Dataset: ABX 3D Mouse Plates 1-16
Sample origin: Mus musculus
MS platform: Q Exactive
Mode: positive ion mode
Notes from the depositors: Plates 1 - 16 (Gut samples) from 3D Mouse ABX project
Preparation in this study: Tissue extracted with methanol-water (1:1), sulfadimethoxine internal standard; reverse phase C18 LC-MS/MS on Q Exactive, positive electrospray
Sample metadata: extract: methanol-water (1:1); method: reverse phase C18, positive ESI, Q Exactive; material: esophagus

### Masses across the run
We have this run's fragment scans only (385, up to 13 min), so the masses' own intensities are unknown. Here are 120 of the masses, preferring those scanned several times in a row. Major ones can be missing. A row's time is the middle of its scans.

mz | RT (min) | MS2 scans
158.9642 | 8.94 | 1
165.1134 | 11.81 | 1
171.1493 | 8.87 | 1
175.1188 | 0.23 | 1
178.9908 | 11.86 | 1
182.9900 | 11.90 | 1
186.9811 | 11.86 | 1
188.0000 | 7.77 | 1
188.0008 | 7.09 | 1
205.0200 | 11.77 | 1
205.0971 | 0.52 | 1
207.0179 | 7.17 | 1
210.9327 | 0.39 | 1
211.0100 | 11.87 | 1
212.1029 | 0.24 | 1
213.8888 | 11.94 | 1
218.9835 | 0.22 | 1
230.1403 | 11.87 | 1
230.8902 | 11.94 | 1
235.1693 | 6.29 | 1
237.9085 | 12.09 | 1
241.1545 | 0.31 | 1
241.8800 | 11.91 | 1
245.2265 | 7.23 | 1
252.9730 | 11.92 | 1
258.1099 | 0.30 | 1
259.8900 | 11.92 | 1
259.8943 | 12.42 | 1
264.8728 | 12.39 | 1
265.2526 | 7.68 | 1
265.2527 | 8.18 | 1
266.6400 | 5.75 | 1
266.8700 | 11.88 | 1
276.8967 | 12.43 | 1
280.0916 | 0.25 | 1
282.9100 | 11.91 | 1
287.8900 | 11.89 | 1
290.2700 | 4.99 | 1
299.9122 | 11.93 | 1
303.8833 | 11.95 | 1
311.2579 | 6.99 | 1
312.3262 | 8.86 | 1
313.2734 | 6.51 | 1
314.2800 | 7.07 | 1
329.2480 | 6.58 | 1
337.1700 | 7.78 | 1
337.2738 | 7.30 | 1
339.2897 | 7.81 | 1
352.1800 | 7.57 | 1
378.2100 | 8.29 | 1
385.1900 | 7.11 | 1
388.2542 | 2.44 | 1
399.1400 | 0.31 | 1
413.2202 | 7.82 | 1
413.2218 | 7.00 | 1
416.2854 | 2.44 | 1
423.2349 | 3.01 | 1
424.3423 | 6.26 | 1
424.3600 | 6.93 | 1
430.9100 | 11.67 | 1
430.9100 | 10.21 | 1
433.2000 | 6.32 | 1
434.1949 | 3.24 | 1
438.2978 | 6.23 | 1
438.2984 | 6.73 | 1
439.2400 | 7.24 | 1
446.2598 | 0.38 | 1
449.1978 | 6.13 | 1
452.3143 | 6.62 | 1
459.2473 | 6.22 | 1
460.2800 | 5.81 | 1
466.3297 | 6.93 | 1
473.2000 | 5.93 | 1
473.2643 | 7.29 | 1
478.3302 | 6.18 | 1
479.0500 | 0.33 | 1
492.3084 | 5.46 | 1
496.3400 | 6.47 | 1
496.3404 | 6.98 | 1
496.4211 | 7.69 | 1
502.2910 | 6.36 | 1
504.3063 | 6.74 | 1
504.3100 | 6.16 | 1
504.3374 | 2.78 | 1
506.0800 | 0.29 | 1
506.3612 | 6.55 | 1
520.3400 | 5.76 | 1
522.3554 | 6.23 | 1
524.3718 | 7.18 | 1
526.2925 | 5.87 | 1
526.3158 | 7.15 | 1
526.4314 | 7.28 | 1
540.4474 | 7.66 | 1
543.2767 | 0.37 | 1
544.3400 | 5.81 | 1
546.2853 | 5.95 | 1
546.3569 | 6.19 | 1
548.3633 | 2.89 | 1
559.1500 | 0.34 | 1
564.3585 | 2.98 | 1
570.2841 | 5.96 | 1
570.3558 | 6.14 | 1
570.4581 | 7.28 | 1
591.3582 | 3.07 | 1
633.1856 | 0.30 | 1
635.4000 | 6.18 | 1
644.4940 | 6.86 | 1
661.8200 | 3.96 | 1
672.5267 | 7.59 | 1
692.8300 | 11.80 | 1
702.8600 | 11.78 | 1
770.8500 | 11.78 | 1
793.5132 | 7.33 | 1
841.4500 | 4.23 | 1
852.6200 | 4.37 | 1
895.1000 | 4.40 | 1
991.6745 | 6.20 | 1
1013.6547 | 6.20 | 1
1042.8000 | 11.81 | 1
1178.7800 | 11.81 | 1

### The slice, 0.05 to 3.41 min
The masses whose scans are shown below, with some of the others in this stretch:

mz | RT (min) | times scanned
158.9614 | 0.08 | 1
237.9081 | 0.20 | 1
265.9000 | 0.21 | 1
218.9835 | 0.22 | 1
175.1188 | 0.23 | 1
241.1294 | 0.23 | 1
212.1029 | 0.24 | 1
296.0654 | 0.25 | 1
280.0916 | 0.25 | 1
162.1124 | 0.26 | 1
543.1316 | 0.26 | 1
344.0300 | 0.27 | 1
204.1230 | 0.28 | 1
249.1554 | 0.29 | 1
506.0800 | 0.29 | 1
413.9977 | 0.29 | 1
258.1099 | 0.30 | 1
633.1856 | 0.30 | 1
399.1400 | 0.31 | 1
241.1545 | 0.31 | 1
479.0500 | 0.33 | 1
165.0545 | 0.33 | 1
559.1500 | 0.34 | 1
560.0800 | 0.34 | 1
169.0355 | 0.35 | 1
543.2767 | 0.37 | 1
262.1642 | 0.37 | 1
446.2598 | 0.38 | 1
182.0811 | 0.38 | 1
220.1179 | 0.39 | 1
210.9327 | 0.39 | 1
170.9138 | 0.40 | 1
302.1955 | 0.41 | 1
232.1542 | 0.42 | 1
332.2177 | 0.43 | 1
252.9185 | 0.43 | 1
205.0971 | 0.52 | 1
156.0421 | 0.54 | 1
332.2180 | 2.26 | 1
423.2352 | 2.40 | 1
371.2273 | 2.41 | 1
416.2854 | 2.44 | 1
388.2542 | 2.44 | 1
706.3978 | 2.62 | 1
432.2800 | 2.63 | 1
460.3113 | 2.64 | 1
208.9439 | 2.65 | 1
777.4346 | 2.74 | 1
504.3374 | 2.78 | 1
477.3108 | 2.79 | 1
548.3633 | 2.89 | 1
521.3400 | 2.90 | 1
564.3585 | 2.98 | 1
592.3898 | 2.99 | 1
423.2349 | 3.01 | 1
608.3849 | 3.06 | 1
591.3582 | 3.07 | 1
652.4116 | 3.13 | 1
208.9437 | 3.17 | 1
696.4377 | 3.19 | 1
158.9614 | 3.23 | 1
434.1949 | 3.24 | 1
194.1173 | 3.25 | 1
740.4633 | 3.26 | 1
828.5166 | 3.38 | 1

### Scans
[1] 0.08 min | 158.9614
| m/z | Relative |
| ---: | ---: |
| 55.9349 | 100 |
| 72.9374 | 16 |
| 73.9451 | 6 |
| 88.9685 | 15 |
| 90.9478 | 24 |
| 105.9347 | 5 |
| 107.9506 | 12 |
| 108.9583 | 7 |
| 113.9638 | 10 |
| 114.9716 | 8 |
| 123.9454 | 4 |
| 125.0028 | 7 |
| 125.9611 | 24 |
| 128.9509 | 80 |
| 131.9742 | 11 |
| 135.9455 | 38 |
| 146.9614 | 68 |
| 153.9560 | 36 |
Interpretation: Likely salt cluster ion.

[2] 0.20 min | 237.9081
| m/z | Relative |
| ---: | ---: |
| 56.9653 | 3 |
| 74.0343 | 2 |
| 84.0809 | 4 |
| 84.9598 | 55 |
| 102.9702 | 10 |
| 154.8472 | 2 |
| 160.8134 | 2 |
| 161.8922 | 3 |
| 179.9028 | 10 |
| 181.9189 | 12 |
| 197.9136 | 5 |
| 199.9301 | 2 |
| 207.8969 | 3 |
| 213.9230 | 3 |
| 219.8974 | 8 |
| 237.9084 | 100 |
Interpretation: Likely inorganic or metal-containing ion.

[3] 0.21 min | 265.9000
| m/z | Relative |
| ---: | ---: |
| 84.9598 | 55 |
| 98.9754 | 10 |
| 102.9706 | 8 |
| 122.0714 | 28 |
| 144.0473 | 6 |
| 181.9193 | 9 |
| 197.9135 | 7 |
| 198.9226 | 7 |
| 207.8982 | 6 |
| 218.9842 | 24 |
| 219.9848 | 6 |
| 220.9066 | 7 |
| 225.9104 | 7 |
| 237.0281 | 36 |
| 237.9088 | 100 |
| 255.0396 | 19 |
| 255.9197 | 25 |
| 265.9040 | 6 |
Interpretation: Likely inorganic or metal-containing ion.

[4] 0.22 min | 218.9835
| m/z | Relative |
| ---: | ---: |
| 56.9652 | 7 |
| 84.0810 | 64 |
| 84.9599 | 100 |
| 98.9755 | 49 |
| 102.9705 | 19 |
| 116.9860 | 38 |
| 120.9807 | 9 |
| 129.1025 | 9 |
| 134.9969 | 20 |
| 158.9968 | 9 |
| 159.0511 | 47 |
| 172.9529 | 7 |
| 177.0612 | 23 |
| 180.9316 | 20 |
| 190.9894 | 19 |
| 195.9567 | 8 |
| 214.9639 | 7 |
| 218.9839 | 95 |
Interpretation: Probably not a sample metabolite as such: calcium adduct ion, CaC8H5NO4+.

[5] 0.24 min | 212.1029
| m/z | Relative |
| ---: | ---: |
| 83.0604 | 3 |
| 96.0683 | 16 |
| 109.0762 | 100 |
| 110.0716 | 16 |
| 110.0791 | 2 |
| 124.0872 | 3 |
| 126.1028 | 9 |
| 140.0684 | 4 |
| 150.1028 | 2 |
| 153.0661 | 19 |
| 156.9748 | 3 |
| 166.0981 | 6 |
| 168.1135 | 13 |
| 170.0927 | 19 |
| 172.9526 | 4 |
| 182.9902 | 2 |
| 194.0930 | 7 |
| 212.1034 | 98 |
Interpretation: Likely N-Acetyl-3-methylhistidine, CC(=O)NC(Cc1cncn1C)C(=O)O (C9H13N3O3, [M+H]+). Class: Carboxylic acids and derivatives.
Fragment ions:
  109.0762 = C6H9N2+
  110.0716 = C5H8N3+ histidine immonium
  126.1028 = C6H12N3+ loss of C3H2O3
  153.0661 = C7H9N2O2+ (piece *C(Cc1cncn1C)C(=O)O)
  166.0981 = C8H12N3O+ loss of CH2O2
  168.1135 = C8H14N3O+ loss of CO2
  170.0927 = C7H12N3O2+ loss of C2H2O
  194.0930 = C9H12N3O2+ loss of H2O
  212.1034 = C9H14N3O3+ (precursor)
Candidates for C9H13N3O3 [M+H]+, with the chance of each:
  N-Acetyl-3-methylhistidine, CC(=O)NC(Cc1cncn1C)C(=O)O, p=0.70
  N-Acetyl-1-methyl-histidine, CC(=O)NC(Cc1cn(C)cn1)C(=O)O, p=0.07
  other, p=0.23

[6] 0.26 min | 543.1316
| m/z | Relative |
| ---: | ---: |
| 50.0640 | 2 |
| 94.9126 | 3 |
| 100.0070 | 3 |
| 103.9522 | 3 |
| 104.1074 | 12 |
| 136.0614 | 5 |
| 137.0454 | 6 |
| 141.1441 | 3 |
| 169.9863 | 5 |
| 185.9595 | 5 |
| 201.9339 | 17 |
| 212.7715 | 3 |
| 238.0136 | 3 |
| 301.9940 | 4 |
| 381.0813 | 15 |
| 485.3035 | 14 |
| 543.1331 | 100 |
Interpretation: Composition C21H28NaO15+; not identified further. This scan alone may not settle the call.

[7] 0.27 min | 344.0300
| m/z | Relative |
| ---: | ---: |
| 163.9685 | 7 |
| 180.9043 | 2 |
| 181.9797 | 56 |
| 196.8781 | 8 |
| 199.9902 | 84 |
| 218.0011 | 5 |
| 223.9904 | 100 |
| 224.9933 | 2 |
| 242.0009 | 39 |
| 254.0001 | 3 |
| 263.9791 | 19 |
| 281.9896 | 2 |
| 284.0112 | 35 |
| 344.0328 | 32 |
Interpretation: Candidate ion formulas, none certain: C15H12ClNNaO5+ 0.13. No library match.

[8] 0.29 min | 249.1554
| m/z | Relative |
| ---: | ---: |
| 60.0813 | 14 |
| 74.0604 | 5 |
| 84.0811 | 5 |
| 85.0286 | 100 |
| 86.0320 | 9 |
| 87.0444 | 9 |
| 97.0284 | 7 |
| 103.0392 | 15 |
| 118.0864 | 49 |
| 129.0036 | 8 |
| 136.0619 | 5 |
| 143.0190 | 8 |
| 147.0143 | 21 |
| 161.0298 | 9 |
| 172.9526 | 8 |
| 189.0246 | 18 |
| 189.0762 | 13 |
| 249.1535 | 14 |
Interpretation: Fragments with one fitting formula: 136.0619 C5H6N5+, 118.0864 C5H12NO2+, 97.0284 C5H5O2+, 60.0813 C3H10N+. Candidate ion formulas, none certain: C9H21N4O4+ 0.10. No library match.

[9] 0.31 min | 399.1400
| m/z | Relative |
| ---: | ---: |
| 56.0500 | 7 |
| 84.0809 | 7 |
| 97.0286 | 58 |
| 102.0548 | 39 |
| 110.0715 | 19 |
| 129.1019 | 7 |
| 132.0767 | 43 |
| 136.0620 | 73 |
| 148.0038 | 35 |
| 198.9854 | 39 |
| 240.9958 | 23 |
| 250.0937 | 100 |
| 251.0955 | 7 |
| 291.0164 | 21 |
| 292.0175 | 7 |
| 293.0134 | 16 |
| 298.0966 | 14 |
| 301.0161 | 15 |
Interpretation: Fragments with one fitting formula: 136.0620 C5H6N5+, 110.0715 C5H8N3+, 102.0548 C4H8NO2+, 97.0286 C5H5O2+, 84.0809 C5H10N+, 56.0500 C3H6N+. No confident formula. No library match.

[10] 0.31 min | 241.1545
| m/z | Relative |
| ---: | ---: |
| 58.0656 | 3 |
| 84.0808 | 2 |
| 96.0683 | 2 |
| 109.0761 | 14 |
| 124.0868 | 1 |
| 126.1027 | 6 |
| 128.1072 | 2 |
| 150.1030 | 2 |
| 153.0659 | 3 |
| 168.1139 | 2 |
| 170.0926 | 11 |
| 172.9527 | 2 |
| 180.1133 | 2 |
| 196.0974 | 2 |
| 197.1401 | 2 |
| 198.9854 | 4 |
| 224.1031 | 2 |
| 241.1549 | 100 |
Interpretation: Ion formula probably C12H21N2O3+. This scan alone may not settle the call.

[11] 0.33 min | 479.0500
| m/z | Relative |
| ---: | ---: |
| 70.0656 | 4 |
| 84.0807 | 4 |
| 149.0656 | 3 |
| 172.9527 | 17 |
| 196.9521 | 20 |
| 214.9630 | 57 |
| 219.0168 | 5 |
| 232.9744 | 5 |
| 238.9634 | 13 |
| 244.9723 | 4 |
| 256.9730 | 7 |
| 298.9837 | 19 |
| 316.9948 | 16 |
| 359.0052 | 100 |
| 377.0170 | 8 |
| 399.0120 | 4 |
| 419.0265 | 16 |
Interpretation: Likely inorganic or metal-containing ion. This scan alone may not settle the call.

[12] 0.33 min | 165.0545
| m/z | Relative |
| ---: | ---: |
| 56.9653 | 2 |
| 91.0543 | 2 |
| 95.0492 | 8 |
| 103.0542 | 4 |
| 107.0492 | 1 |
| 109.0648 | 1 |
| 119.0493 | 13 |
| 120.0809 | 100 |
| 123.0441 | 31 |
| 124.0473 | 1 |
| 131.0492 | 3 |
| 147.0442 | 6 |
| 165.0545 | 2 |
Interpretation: Precursor loses C2H2O to 123.0441, CH2O2 to 119.0493. Fragments with one fitting formula: 123.0441 C7H7O2+, 95.0492 C6H7O+. No confident formula. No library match.

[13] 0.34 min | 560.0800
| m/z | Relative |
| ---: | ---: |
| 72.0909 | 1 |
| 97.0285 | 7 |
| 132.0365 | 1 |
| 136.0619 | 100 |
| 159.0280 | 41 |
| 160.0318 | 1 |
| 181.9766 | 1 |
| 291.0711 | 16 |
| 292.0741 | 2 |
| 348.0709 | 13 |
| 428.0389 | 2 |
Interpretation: Ion C15H24N5O14P2+, likely [M+H]+ of C15H23N5O14P2; structure open. Class: Purine nucleotides.
Fragment ions:
  97.0285 = C5H5O2+
  136.0619 = C5H6N5+
  159.0280 = C4H5N3O4+•
Candidates for C15H23N5O14P2 [M+H]+, with the chance of each:
  Adenosine 5'-diphosphoribose, Nc1ncnc2c1ncn2C1OC(COP(=O)(O)OP(=O)(O)OCC2OC(O)C(O)C2O)C(O)C1O, p=0.12
  other, p=0.88

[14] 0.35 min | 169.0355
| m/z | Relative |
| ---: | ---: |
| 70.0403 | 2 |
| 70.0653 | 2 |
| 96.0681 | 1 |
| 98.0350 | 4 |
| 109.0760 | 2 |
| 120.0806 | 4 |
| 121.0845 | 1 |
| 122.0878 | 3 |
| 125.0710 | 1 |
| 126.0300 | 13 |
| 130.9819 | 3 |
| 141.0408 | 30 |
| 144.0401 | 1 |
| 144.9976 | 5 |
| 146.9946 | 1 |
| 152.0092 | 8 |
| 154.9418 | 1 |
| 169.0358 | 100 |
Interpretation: Likely Uric acid, O=c1[nH]c(=O)c2[nH]c(O)nc2[nH]1 (C5H4N4O3, [M+H]+). Class: Imidazopyrimidines.
Fragment ions:
  98.0350 = C3H4N3O+ loss of C2HNO2
  126.0300 = C4H4N3O2+ loss of HNCO
  141.0408 = C4H5N4O2+ loss of CO
  169.0358 = C5H5N4O3+ (precursor)
Candidates for C5H4N4O3 [M+H]+, with the chance of each:
  Uric acid, O=c1[nH]c(=O)c2[nH]c(O)nc2[nH]1, p=0.82
  2,4-dihydro-1H-pyrazolo[4,3-d]pyrimidine-3,5,7-trione, O=c1[nH]c(=O)c2[nH][nH]c(=O)c2[nH]1, p=0.04
  other, p=0.14

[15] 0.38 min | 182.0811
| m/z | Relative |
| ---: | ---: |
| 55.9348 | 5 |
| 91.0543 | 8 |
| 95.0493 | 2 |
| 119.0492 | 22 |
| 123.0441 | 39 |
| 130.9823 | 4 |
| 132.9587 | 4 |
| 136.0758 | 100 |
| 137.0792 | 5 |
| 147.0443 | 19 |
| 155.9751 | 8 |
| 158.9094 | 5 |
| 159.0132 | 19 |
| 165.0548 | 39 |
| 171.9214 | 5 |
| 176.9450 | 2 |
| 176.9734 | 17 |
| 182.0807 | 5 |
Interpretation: C9H11NO3, seen as [M+H]+; assigned to Tyrosine, NC(Cc1ccc(O)cc1)C(=O)O. Class: Carboxylic acids and derivatives.
Fragment ions:
  91.0543 = C7H7+ benzyl/tropylium
  119.0492 = C8H7O+ loss of CH5NO2
  123.0441 = C7H7O2+ loss of C2H5NO
  136.0758 = C8H10NO+ tyrosine immonium
  147.0443 = C9H7O2+ loss of H2O + NH3
  165.0548 = C9H9O3+ loss of NH3
  182.0807 = C9H12NO3+ (precursor)
Candidates for C9H11NO3 [M+H]+, with the chance of each:
  Tyrosine, NC(Cc1ccc(O)cc1)C(=O)O, p=0.90
  other, p=0.10

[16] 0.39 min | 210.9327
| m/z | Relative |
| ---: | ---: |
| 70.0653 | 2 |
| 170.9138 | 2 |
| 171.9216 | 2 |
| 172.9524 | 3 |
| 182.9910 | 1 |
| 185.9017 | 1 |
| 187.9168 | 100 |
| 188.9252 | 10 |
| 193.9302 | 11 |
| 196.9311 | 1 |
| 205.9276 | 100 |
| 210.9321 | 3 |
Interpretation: Likely inorganic or metal-containing ion.

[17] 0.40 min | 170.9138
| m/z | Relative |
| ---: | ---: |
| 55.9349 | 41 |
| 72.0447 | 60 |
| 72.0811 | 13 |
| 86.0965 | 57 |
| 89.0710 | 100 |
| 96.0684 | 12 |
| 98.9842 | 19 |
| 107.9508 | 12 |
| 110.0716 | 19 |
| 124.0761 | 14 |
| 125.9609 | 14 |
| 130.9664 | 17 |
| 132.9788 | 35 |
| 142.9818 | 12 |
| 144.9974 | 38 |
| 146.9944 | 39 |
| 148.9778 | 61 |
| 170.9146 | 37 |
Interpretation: No confident formula. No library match.

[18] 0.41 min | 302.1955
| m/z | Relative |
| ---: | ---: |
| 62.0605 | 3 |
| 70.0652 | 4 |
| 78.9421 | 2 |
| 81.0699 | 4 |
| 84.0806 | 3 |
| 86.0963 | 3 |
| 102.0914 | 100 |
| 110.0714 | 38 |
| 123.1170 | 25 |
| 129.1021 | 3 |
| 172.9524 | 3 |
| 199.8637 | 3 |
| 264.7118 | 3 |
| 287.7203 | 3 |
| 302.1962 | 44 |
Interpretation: Tentatively CC1(C)CC(OC(=O)CCC(=O)O)CC(C)(C)N1CCO (C15H27NO5, [M+H]+).
Fragment ions:
  81.0699 = C6H9+
  102.0914 = C5H12NO+
  123.1170 = C9H15+
  302.1962 = C15H28NO5+ (precursor)
Candidates for C15H27NO5 [M+H]+, with the chance of each:
  CC1(C)CC(OC(=O)CCC(=O)O)CC(C)(C)N1CCO, p=0.61
  CC1(C)CC(O)CC(C)(C)N1CCOC(=O)CCC(=O)O, p=0.05
  CCON1C(C)(C)CC(OC(=O)CCC(=O)O)CC1(C)C, p=0.04
  CC(O)N1C(C)(C)CC(OC(=O)CCC(=O)O)CC1(C)C, p=0.03
  other, p=0.27

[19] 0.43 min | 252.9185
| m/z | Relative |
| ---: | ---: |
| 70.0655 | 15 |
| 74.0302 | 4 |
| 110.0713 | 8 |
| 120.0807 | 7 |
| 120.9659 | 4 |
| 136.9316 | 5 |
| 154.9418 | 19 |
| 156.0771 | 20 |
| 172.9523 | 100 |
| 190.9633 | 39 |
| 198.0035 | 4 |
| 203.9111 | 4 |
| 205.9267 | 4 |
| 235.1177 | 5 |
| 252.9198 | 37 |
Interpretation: Likely inorganic or metal-containing ion.

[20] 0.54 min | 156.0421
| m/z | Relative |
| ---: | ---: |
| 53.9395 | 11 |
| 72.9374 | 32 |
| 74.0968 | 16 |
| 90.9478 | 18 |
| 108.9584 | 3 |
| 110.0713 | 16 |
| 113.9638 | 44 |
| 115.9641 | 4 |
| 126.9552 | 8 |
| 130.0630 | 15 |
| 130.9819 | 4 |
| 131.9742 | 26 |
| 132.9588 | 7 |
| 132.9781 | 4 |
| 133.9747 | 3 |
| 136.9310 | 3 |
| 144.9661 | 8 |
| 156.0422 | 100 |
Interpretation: Likely inorganic or metal-containing ion. This scan alone may not settle the call.

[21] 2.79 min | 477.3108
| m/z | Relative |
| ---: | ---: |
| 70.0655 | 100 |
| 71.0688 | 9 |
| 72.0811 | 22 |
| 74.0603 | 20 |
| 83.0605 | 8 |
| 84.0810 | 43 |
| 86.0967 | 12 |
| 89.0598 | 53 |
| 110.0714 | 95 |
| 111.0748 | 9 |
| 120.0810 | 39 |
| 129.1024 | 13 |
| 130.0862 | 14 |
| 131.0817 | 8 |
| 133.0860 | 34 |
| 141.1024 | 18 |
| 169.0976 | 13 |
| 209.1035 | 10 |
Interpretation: Fragments with one fitting formula: 169.0976 C8H13N2O2+, 141.1024 C7H13N2O+, 133.0860 C6H13O3+, 131.0817 C5H11N2O2+, 129.1024 C6H13N2O+, 120.0810 C8H10N+, 110.0714 C5H8N3+, 89.0598 C4H9O2+, 86.0967 C5H12N+, 84.0810 C5H10N+, 83.0605 C4H7N2+, 74.0603 C3H8NO+, 72.0811 C4H10N+, 70.0655 C4H8N+. No confident formula. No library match.

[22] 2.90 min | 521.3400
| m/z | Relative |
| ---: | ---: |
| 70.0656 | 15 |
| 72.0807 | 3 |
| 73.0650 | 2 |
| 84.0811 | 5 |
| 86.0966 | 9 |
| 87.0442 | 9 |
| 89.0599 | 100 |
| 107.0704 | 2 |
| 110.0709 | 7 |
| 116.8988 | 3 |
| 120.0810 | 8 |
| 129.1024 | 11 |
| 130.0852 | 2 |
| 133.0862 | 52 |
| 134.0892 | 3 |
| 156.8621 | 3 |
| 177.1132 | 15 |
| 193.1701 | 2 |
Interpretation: Fragments with one fitting formula: 133.0862 C6H13O3+, 129.1024 C6H13N2O+, 120.0810 C8H10N+, 110.0709 C5H8N3+, 89.0599 C4H9O2+, 87.0442 C4H7O2+, 86.0966 C5H12N+, 70.0656 C4H8N+. No confident formula. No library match.

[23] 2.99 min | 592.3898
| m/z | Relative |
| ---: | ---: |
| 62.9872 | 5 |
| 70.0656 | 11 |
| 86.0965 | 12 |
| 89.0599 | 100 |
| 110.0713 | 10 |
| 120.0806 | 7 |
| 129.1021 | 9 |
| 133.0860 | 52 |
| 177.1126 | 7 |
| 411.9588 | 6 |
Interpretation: Ion C26H58NO13+, likely [M+NH4]+ of C26H54O13; structure open. Class: Organooxygen compounds.
Fragment ions:
  89.0599 = C4H9O2+
  133.0860 = C6H13O3+
  177.1126 = C8H17O4+
Candidates for C26H54O13 [M+NH4]+, with the chance of each:
  CCOCCOCCOCCOCCOCCOCCOCCOCCOCCOCCOCCOCCO, p=0.16
  OCCOCCOCCOCCOCCOCCCCOCCOCCOCCOCCOCCOCCO, p=0.09
  other, p=0.75

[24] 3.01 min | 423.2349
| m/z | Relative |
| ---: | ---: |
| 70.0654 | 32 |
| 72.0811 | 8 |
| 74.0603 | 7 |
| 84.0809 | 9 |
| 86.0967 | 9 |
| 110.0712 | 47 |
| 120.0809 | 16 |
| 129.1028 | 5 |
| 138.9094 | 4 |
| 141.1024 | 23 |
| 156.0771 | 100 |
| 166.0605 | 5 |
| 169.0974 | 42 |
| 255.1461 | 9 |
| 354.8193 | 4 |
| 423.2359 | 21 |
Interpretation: Ion C19H31N6O5+, likely [M+H]+ of C19H30N6O5; structure open. Class: Polypeptides.
Fragment ions:
  70.0654 = C4H8N+
  72.0811 = C4H10N+
  74.0603 = C3H8NO+
  84.0809 = C5H10N+
  86.0967 = C5H12N+
  110.0712 = C5H8N3+
  120.0809 = C8H10N+
  129.1028 = C6H13N2O+
  141.1024 = C7H13N2O+
  156.0771 = C6H10N3O2+
  166.0605 = C7H8N3O2+
  169.0974 = C8H13N2O2+
  255.1461 = C11H19N4O3+
  423.2359 = C19H31N6O5+ (precursor)
Candidates for C19H30N6O5 [M+H]+, with the chance of each:
  CC(NC(=O)C1CCCN1)C(=O)NC(C(=O)NC(Cc1cnc[nH]1)C(=O)O)C(C)C (in silico), p=0.13
  CC(N)C(=O)N1CCCC1C(=O)NC(C(=O)NC(Cc1cnc[nH]1)C(=O)O)C(C)C (in silico), p=0.08
  other, p=0.79

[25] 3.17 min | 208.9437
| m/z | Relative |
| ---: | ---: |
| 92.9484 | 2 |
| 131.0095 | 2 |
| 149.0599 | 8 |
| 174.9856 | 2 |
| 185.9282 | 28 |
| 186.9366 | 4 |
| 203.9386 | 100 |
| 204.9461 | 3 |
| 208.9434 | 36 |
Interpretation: Likely inorganic or metal-containing ion.

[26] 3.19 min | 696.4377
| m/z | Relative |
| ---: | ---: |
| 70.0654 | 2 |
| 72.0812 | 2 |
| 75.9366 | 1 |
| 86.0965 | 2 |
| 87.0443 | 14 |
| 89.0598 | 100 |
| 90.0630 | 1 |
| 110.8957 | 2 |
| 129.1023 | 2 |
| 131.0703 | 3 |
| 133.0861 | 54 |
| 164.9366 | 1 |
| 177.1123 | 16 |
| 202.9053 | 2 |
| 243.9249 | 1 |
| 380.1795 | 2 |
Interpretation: Likely HO-PEG15-OH, OCCOCCOCCOCCOCCOCCOCCOCCOCCOCCOCCOCCOCCOCCOCCO (C30H62O16, [M+NH4]+). Class: Organooxygen compounds.
Fragment ions:
  87.0443 = C4H7O2+
  89.0598 = C4H9O2+ (piece *CCOCCO)
  133.0861 = C6H13O3+ (piece *CCOCCOCCO)
  177.1123 = C8H17O4+ (piece *CCOCCOCCOCCO)
Candidates for C30H62O16 [M+NH4]+, with the chance of each:
  HO-PEG15-OH, OCCOCCOCCOCCOCCOCCOCCOCCOCCOCCOCCOCCOCCOCCOCCO, p=0.89
  other, p=0.11

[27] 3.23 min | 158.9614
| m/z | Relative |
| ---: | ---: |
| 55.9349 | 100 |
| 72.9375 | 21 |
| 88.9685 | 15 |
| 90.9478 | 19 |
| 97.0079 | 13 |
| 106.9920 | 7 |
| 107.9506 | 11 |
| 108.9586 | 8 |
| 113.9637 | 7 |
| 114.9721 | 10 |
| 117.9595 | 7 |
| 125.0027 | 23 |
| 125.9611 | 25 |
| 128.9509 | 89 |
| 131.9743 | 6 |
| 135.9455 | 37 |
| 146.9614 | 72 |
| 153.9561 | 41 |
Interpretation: Likely salt cluster ion.

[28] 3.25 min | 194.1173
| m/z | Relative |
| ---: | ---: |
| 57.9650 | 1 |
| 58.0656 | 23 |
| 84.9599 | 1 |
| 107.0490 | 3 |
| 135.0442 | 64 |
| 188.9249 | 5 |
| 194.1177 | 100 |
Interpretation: Tentatively (4-carboxyphenyl)methyl-trimethylazanium, C[N+](C)(C)Cc1ccc(C(=O)O)cc1 (C11H16NO2, [M]+).
Fragment ions:
  58.0656 = C3H8N+
  107.0490 = C7H7O+ loss of C4H9NO
  135.0442 = C8H7O2+ loss of C3H9N
  194.1177 = C11H16NO2+ (precursor)
Candidates for C11H16NO2 [M]+, with the chance of each:
  (4-carboxyphenyl)methyl-trimethylazanium, C[N+](C)(C)Cc1ccc(C(=O)O)cc1, p=0.58
  (3-carboxyphenyl)methyl-trimethylazanium, C[N+](C)(C)Cc1cccc(C(=O)O)c1, p=0.06
  other, p=0.36

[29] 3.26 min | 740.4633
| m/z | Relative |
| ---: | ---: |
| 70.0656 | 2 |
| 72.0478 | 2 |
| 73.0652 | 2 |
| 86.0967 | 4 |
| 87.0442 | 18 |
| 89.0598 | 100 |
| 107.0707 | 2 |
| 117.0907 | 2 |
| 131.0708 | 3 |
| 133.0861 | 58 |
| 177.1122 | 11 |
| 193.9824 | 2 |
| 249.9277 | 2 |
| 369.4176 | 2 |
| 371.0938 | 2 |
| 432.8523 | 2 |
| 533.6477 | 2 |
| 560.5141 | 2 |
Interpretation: Likely HO-PEG16-OH, OCCOCCOCCOCCOCCOCCOCCOCCOCCOCCOCCOCCOCCOCCOCCOCCO (C32H66O17, [M+NH4]+). Class: Organooxygen compounds.
Fragment ions:
  87.0442 = C4H7O2+
  89.0598 = C4H9O2+ (piece *CCOCCO)
  133.0861 = C6H13O3+ (piece *CCOCCOCCO)
  177.1122 = C8H17O4+ (piece *CCOCCOCCOCCO)
Candidates for C32H66O17 [M+NH4]+, with the chance of each:
  HO-PEG16-OH, OCCOCCOCCOCCOCCOCCOCCOCCOCCOCCOCCOCCOCCOCCOCCOCCO, p=0.83
  other, p=0.17

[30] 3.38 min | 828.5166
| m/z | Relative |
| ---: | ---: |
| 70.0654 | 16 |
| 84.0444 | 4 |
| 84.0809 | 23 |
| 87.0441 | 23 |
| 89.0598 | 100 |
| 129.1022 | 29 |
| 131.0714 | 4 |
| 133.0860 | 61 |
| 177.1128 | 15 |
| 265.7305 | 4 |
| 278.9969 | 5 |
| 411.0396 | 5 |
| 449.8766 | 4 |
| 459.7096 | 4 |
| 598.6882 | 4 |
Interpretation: Ion formula probably C36H78NO19+. Class: Organooxygen compounds.
Fragment ions:
  87.0441 = C4H7O2+
  89.0598 = C4H9O2+
  133.0860 = C6H13O3+
  177.1128 = C8H17O4+

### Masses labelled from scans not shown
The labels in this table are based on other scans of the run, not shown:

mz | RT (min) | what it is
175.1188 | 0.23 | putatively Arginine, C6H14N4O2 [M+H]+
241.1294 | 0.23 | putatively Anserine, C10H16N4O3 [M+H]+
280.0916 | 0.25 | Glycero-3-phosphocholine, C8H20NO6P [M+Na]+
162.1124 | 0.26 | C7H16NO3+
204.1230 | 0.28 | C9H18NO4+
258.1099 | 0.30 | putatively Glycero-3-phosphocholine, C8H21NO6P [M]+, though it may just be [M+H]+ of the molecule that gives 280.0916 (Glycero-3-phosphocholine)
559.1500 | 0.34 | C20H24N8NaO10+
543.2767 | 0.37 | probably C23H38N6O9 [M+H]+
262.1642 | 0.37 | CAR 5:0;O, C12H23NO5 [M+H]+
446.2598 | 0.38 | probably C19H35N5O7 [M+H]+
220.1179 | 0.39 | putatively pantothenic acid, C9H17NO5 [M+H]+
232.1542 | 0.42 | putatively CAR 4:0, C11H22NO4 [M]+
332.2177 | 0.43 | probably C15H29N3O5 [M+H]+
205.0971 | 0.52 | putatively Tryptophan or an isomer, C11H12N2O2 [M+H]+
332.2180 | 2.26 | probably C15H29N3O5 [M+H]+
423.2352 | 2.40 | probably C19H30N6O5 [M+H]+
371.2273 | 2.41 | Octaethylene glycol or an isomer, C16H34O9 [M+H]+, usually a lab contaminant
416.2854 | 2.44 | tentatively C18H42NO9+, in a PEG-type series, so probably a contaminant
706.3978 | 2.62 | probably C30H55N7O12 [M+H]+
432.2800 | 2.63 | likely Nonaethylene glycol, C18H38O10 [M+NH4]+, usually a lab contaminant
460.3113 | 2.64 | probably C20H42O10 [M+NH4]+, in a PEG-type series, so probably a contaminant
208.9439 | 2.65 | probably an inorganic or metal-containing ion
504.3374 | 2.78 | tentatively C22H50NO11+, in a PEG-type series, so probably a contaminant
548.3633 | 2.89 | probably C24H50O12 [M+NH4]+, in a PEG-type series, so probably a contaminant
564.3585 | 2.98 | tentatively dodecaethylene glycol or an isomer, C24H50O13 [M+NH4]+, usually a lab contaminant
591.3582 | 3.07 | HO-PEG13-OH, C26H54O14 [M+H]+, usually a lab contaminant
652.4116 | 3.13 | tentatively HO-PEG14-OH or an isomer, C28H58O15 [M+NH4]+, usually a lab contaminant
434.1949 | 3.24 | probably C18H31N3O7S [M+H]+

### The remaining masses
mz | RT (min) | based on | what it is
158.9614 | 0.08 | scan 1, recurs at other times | probably a salt cluster ion (perhaps background, or a peak's tail)
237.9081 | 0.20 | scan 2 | probably an inorganic or metal-containing ion
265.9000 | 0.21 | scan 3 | probably an inorganic or metal-containing ion
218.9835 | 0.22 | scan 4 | probably a calcium adduct ion
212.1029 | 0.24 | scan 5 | likely N-Acetyl-3-methylhistidine, C9H13N3O3 [M+H]+
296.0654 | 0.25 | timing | probably [M+K]+ of the molecule that gives 280.0916 (Glycero-3-phosphocholine)
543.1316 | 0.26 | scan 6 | probably C21H28NaO15+
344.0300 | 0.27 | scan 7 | not assigned
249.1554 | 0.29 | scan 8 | not assigned
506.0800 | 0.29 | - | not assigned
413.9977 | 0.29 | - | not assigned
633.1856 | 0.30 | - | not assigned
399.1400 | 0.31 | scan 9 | not assigned
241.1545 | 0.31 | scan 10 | tentatively C12H21N2O3+
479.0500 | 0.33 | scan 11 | probably an inorganic or metal-containing ion
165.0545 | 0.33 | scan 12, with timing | probably [M+H-NH3]+ of the molecule that gives 182.0811 (Tyrosine)
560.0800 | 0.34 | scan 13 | probably C15H23N5O14P2 [M+H]+
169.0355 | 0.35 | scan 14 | likely Uric acid, C5H4N4O3 [M+H]+
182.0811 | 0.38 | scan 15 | Tyrosine, C9H11NO3 [M+H]+
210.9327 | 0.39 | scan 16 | probably an inorganic or metal-containing ion
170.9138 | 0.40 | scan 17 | not assigned
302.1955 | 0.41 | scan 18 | tentatively CC1(C)CC(OC(=O)CCC(=O)O)CC(C)(C)N1CCO, C15H27NO5 [M+H]+, usually a lab contaminant
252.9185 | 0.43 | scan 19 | probably an inorganic or metal-containing ion
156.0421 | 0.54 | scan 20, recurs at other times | probably an inorganic or metal-containing ion (perhaps background, or a peak's tail)
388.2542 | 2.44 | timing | probably [M+NH4]+ of the molecule that gives 371.2273 (Octaethylene glycol or an isomer), usually a lab contaminant
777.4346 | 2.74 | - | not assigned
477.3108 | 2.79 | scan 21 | not assigned
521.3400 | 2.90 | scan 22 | not assigned
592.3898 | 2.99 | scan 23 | probably C26H54O13 [M+NH4]+, in a PEG-type series, so probably a contaminant
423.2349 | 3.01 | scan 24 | probably C19H30N6O5 [M+H]+
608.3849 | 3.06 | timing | probably [M+NH4]+ of the molecule that gives 591.3582 (HO-PEG13-OH), usually a lab contaminant
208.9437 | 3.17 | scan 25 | probably an inorganic or metal-containing ion
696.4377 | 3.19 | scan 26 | likely HO-PEG15-OH, C30H62O16 [M+NH4]+, usually a lab contaminant
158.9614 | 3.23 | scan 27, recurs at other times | probably a salt cluster ion (perhaps background, or a peak's tail)
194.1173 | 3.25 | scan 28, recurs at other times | tentatively (4-carboxyphenyl)methyl-trimethylazanium, C11H16NO2 [M]+, usually a lab contaminant (perhaps background, or a peak's tail)
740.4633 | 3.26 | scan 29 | likely HO-PEG16-OH, C32H66O17 [M+NH4]+, usually a lab contaminant
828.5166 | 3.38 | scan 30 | tentatively C36H78NO19+

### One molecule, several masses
- At 0.25 min, 2 masses probably come from one molecule, Glycero-3-phosphocholine (C8H20NO6P): 280.0916 [M+Na]+ and 296.0654 [M+K]+.
- At 0.38 min, 2 masses probably come from one molecule, Tyrosine (C9H11NO3): 182.0811 [M+H]+ and 165.0545 [M+H-NH3]+.
- At 2.41 min, 2 masses probably come from one molecule, Octaethylene glycol or an isomer (C16H34O9), usually a lab contaminant: 371.2273 [M+H]+ and 388.2542 [M+NH4]+.
- At 3.07 min, 2 masses probably come from one molecule, HO-PEG13-OH (C26H54O14), usually a lab contaminant: 591.3582 [M+H]+ and 608.3849 [M+NH4]+.